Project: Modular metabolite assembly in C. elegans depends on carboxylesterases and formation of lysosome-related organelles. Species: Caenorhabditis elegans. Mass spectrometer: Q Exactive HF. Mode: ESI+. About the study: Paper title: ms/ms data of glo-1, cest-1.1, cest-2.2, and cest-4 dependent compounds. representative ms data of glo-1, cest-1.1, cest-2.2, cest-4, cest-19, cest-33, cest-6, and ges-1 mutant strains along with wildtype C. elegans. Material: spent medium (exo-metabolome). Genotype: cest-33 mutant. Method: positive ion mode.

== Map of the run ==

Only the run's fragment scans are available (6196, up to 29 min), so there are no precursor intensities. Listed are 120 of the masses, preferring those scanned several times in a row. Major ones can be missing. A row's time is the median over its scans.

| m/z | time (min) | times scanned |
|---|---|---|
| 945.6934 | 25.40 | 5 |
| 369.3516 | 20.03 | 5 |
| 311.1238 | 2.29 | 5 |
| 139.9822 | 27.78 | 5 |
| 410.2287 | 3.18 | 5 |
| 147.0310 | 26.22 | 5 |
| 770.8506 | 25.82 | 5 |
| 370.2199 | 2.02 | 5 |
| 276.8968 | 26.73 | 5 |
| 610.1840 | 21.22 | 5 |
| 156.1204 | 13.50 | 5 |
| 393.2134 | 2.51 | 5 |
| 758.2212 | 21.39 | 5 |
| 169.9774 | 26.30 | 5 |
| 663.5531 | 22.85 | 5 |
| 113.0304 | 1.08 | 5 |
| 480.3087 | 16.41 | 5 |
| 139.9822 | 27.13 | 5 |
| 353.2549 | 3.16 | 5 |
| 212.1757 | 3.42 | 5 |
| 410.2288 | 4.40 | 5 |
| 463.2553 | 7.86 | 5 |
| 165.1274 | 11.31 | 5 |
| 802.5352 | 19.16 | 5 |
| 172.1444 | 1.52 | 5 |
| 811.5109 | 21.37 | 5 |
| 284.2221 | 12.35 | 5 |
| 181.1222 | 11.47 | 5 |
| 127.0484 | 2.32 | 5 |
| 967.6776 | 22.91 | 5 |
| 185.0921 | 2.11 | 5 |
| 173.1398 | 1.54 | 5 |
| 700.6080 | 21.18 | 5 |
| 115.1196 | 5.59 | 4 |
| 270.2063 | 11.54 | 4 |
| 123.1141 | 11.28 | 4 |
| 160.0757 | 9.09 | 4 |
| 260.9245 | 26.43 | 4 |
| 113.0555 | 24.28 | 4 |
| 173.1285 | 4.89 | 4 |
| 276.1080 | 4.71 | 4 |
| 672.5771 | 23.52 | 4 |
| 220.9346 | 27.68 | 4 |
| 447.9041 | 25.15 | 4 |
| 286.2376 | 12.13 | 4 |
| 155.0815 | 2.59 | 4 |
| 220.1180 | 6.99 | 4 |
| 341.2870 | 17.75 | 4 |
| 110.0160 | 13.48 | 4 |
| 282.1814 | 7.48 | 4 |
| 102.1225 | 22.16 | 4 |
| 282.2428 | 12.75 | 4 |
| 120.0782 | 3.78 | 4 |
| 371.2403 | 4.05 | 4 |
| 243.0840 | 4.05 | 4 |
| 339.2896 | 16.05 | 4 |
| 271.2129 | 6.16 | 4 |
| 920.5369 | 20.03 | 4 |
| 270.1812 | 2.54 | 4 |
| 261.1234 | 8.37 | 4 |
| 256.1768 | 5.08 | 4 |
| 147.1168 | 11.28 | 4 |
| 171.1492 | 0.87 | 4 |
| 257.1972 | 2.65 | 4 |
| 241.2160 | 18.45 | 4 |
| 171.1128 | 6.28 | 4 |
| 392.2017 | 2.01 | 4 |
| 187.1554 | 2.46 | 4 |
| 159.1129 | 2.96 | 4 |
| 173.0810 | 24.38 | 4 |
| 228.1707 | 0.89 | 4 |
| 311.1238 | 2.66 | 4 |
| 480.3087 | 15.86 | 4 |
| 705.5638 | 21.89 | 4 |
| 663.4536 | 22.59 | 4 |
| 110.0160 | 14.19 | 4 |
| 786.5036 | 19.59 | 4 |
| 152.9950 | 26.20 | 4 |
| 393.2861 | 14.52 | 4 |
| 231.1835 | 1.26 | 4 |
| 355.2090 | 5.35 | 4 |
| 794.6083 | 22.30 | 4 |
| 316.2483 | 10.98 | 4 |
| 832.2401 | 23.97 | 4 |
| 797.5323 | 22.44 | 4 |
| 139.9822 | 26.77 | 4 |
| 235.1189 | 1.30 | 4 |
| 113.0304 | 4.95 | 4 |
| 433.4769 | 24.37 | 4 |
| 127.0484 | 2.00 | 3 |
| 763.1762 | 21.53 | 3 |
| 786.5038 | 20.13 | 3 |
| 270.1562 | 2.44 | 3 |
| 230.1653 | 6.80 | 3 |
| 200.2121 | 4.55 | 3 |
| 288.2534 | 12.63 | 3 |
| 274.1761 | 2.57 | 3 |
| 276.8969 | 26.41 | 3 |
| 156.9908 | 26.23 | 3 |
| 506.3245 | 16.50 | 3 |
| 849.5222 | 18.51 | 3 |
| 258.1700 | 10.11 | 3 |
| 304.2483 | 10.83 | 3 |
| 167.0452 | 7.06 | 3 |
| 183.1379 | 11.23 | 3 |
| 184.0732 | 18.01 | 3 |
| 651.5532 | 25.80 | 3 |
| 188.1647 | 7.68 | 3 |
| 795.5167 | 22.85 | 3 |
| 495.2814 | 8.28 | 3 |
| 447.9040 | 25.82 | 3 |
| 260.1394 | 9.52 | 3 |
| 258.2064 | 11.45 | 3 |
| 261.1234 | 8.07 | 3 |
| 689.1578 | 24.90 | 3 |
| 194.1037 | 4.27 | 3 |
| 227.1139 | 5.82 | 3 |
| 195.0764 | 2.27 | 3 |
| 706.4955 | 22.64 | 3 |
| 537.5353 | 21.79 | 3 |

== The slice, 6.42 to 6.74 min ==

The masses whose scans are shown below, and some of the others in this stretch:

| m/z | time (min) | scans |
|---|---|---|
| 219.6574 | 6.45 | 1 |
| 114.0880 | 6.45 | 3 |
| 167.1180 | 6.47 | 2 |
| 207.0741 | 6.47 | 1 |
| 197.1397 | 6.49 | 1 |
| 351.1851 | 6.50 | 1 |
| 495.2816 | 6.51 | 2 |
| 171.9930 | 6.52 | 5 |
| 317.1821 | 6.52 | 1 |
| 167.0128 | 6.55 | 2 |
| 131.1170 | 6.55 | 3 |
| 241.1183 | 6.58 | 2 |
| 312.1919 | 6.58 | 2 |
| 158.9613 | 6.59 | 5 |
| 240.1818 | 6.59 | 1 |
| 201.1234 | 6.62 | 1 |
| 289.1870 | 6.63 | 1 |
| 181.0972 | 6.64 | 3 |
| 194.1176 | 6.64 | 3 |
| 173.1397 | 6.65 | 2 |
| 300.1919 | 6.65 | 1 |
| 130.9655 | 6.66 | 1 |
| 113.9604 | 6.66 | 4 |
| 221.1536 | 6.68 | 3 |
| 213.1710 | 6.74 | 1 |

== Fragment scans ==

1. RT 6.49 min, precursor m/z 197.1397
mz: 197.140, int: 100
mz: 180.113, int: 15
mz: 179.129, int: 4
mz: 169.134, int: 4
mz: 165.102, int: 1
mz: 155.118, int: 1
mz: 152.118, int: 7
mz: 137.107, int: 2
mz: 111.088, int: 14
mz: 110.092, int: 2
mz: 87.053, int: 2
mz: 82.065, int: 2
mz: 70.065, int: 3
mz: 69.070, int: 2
Ion formula C9H17N4O+; adduct and structure open. Estimated probability 0.94.

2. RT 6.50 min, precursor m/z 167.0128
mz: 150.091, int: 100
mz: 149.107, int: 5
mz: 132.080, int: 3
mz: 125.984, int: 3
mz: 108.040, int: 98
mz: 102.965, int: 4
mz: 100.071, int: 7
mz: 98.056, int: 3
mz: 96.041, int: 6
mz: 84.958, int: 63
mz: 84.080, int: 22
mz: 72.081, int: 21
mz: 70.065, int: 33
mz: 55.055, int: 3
Unknown.

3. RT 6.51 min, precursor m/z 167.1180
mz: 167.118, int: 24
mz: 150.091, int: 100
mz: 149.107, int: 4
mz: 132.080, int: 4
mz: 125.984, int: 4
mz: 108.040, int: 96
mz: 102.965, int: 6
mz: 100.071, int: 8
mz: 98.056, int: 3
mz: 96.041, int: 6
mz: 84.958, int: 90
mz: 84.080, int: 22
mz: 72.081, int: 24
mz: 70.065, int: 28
C9H15N2O+; most likely C9H14N2O as [M+H]+. No structure assigned.

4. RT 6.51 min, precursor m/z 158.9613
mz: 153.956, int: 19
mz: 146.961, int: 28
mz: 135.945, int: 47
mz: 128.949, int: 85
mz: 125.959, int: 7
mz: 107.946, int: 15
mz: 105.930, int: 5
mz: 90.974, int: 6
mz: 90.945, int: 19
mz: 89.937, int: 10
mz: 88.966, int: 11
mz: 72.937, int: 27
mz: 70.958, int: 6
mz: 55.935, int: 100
Reads as salt cluster ion. Estimated probability 0.80.

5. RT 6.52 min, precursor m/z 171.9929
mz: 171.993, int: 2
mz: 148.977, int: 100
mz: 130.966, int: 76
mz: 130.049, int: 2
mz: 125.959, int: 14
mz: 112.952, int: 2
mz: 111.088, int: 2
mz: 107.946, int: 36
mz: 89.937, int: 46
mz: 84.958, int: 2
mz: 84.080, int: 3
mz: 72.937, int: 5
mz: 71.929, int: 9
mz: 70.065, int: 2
Reads as inorganic or metal-containing ion. Estimated probability 0.80.

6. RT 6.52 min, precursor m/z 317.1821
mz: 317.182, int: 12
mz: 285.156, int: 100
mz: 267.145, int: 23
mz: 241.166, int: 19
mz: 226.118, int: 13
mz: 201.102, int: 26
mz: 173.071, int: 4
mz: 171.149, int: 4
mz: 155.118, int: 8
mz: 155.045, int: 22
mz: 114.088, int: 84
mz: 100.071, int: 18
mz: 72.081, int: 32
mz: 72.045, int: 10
Fragments: 285.156 C12H21N4O4+, 72.081 C4H10N+. Ion formula probably C13H25N4O5+. Estimated probability 0.66.

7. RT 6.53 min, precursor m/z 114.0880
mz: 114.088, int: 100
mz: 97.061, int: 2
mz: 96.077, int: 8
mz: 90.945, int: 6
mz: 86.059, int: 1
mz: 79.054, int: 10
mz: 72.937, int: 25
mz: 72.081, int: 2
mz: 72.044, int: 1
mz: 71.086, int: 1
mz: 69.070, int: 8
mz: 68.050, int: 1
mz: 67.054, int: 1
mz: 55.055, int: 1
Neutral losses: H2O to 96.077.

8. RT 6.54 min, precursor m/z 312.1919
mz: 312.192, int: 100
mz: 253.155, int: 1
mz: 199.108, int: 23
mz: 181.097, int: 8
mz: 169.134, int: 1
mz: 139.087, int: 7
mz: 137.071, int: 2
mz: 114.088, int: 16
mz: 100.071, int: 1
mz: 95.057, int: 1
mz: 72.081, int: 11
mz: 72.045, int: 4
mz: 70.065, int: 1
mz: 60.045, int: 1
Ion formula probably C15H26N3O4+. Estimated probability 0.65.

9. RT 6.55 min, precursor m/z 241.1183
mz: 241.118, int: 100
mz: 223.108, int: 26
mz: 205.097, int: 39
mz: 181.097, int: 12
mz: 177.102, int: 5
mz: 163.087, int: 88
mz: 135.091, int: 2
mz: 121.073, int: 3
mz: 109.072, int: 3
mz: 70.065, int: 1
C11H17N2O4+; most likely C11H16N2O4 as [M+H]+. No structure assigned. Estimated probability 0.91.

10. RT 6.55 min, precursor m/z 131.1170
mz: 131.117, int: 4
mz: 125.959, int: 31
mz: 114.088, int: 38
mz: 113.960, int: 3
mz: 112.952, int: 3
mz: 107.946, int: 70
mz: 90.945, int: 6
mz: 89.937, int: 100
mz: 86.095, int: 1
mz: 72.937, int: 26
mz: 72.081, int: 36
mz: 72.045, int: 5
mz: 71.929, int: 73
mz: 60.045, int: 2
Fragments with one fitting formula: 72.081 C4H10N+, 72.045 C3H6NO+.

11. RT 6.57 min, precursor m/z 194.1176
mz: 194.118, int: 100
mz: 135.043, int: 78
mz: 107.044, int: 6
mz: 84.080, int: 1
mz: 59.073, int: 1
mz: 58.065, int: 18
Tentatively (4-carboxyphenyl)methyl-trimethylazanium, C[N+](C)(C)Cc1ccc(C(=O)O)cc1 (C11H16NO2, [M]+). Estimated probability 0.58.
Candidates for C11H16NO2 [M]+, with the chance of each:
(4-carboxyphenyl)methyl-trimethylazanium, C[N+](C)(C)Cc1ccc(C(=O)O)cc1, p=0.58
(3-carboxyphenyl)methyl-trimethylazanium, C[N+](C)(C)Cc1cccc(C(=O)O)c1, p=0.06
other, p=0.36

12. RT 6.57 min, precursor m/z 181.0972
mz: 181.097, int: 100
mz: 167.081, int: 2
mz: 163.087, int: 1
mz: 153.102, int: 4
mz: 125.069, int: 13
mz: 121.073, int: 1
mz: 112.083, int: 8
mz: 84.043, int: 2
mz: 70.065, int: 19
Ion formula C9H13N2O2+; adduct and structure open. This ion alone may not settle the call. Estimated probability 0.92.

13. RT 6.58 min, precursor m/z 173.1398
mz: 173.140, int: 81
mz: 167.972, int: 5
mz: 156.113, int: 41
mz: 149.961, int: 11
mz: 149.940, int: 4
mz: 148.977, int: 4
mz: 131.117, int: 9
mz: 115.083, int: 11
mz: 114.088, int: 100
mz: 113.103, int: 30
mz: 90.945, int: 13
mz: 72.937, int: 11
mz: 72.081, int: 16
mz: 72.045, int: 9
Ion formula probably C7H17N4O+. This spectrum alone may not be enough to confirm it. Some main peaks are unassigned, so the spectrum may be mixed.

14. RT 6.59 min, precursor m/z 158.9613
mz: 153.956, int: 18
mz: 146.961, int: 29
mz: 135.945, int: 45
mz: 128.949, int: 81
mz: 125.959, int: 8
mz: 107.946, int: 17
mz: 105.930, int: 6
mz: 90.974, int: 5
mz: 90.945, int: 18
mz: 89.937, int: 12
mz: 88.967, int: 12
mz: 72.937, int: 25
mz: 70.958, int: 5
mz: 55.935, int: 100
Reads as salt cluster ion. Estimated probability 0.80.

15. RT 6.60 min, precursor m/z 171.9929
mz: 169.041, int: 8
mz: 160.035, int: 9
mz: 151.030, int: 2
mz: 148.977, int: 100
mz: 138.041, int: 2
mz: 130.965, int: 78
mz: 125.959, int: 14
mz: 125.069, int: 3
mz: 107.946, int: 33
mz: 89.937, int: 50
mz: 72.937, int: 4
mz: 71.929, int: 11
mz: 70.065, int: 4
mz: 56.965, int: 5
Reads as inorganic or metal-containing ion. Estimated probability 0.80.

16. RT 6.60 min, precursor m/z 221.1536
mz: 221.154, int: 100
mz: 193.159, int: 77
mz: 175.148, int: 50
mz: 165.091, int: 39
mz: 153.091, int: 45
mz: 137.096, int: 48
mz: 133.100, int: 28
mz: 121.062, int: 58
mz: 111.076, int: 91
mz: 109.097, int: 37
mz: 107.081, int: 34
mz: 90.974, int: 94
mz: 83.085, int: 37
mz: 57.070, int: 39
Neutral losses: CO to 193.159, CH2O2 to 175.148, C4H8 to 165.091, C5H8 to 153.091. Fragments with one fitting formula: 133.100 C10H13+, 83.085 C6H11+.

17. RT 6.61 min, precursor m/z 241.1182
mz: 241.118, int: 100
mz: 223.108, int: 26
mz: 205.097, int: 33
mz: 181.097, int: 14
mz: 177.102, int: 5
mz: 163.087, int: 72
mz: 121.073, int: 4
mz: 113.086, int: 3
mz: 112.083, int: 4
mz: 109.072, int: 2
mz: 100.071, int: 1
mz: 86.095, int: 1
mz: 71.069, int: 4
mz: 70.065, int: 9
Assigned product ions: 223.108 C11H15N2O3+, 205.097 C11H13N2O2+, 163.087 C9H11N2O+. C11H17N2O4+; most likely C11H16N2O4 as [M+H]+. No structure assigned. Estimated probability 0.91.

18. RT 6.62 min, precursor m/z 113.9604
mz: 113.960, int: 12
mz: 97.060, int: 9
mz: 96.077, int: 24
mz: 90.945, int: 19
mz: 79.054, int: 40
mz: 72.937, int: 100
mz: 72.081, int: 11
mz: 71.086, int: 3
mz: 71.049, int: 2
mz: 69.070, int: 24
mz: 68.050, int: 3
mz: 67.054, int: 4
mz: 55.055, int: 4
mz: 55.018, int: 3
Unknown.

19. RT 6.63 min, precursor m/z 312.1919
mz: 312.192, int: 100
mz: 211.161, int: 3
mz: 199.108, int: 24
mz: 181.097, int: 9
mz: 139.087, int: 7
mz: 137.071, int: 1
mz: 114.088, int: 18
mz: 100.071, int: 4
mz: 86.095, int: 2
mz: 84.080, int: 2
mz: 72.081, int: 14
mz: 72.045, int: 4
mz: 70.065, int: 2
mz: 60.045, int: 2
Ion formula probably C15H26N3O4+. Estimated probability 0.65.

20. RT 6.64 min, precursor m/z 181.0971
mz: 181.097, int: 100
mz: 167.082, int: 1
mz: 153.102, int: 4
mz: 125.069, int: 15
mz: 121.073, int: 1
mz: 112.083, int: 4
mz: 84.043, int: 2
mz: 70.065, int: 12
Ion formula probably C9H13N2O2+. This ion alone may not settle the call.

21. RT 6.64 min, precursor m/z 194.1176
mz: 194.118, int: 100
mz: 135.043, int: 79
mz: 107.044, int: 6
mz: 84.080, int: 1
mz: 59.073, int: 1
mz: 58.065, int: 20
Fragment formulas: 135.043 C8H7O2+, 58.065 C3H8N+. Tentatively (4-carboxyphenyl)methyl-trimethylazanium, C[N+](C)(C)Cc1ccc(C(=O)O)cc1 (C11H16NO2, [M]+). Estimated probability 0.58.
Candidates for C11H16NO2 [M]+, with the chance of each:
(4-carboxyphenyl)methyl-trimethylazanium, C[N+](C)(C)Cc1ccc(C(=O)O)cc1, p=0.58
(3-carboxyphenyl)methyl-trimethylazanium, C[N+](C)(C)Cc1cccc(C(=O)O)c1, p=0.06
other, p=0.36

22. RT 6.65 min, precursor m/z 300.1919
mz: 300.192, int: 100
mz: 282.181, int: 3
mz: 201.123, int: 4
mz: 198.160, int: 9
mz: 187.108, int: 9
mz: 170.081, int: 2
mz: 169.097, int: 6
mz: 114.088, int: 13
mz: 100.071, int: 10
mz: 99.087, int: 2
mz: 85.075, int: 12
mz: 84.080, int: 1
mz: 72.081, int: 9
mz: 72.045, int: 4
Peaks explained: 198.160 C10H20N3O+, 187.108 C8H15N2O3+, 85.075 C4H9N2+. Ion formula probably C14H26N3O4+. Estimated probability 0.51.

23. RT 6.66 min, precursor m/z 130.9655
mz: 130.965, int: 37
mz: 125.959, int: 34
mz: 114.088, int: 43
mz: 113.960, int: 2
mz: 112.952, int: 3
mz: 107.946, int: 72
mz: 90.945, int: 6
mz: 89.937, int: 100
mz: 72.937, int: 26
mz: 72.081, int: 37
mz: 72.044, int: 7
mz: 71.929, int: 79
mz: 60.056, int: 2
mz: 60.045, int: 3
Reads as inorganic or metal-containing ion. Estimated probability 0.80.

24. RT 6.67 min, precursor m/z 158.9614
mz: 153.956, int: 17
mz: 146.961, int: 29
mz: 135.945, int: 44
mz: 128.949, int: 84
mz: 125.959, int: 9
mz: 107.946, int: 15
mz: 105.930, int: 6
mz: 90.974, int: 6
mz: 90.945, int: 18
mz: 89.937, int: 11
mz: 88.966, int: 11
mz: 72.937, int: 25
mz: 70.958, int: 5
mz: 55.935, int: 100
Reads as salt cluster ion. Estimated probability 0.80.

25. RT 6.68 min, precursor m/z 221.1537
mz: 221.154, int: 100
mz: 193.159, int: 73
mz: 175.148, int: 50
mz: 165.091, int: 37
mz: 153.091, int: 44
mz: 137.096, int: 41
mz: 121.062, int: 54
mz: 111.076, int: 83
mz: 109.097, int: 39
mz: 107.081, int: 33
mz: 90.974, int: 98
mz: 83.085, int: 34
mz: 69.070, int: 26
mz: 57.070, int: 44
Neutral losses: CO to 193.159, CH2O2 to 175.148, C4H8 to 165.091, C5H8 to 153.091. Fragments with one fitting formula: 83.085 C6H11+, 69.070 C5H9+.

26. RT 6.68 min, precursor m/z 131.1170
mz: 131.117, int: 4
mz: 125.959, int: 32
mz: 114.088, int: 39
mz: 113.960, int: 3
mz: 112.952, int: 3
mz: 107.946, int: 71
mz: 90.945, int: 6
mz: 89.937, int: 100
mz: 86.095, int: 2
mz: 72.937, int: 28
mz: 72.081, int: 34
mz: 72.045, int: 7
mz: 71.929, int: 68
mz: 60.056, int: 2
Fragments with one fitting formula: 72.081 C4H10N+, 72.045 C3H6NO+.

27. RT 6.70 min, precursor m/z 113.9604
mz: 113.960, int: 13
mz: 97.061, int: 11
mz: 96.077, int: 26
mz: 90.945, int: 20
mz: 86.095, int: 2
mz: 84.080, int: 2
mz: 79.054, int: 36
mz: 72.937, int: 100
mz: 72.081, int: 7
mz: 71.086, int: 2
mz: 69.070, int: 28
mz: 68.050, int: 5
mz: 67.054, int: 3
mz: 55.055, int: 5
Unknown.

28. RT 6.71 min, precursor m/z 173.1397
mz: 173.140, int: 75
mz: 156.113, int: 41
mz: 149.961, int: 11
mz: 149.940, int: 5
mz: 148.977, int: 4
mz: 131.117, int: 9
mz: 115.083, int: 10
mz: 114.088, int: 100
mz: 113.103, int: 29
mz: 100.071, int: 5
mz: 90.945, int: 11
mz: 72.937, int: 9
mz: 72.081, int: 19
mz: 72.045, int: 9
Ion formula probably C7H17N4O+. This spectrum alone may not be enough to confirm it. Some main peaks are unassigned, so the spectrum may be mixed.

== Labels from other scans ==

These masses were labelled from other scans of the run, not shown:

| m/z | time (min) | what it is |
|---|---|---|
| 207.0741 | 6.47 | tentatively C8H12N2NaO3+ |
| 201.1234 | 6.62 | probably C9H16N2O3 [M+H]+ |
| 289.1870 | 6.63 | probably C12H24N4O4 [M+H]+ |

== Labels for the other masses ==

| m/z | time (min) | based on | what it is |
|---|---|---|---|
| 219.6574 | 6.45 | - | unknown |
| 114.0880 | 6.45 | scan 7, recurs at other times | unknown (perhaps background, or a peak's tail) |
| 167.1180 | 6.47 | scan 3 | probably C9H14N2O [M+H]+ |
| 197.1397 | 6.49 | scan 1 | C9H17N4O+ |
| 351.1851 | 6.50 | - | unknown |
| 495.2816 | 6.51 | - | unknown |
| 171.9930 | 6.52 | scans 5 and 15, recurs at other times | probably an inorganic or metal-containing ion (perhaps background, or a peak's tail) |
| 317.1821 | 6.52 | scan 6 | tentatively C13H25N4O5+ |
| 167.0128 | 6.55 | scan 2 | unknown |
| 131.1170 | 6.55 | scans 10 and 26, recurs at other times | unknown (perhaps background, or a peak's tail) |
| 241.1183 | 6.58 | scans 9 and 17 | probably C11H16N2O4 [M+H]+ |
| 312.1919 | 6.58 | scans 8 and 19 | tentatively C15H26N3O4+ |
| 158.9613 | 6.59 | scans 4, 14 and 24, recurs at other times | probably a salt cluster ion (perhaps background, or a peak's tail) |
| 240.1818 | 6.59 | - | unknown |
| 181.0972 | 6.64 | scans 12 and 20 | probably C9H13N2O2+ |
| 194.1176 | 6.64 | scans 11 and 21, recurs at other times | tentatively (4-carboxyphenyl)methyl-trimethylazanium, C11H16NO2 [M]+, usually a lab contaminant (perhaps background, or a peak's tail) |
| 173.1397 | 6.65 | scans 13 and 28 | tentatively C7H17N4O+ (the spectrum may be mixed) |
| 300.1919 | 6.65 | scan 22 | tentatively C14H26N3O4+ |
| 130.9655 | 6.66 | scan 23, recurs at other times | probably an inorganic or metal-containing ion (perhaps background, or a peak's tail) |
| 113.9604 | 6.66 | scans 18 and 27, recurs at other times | unknown (perhaps background, or a peak's tail) |
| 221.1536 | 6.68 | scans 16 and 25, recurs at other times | unknown (perhaps background, or a peak's tail) |
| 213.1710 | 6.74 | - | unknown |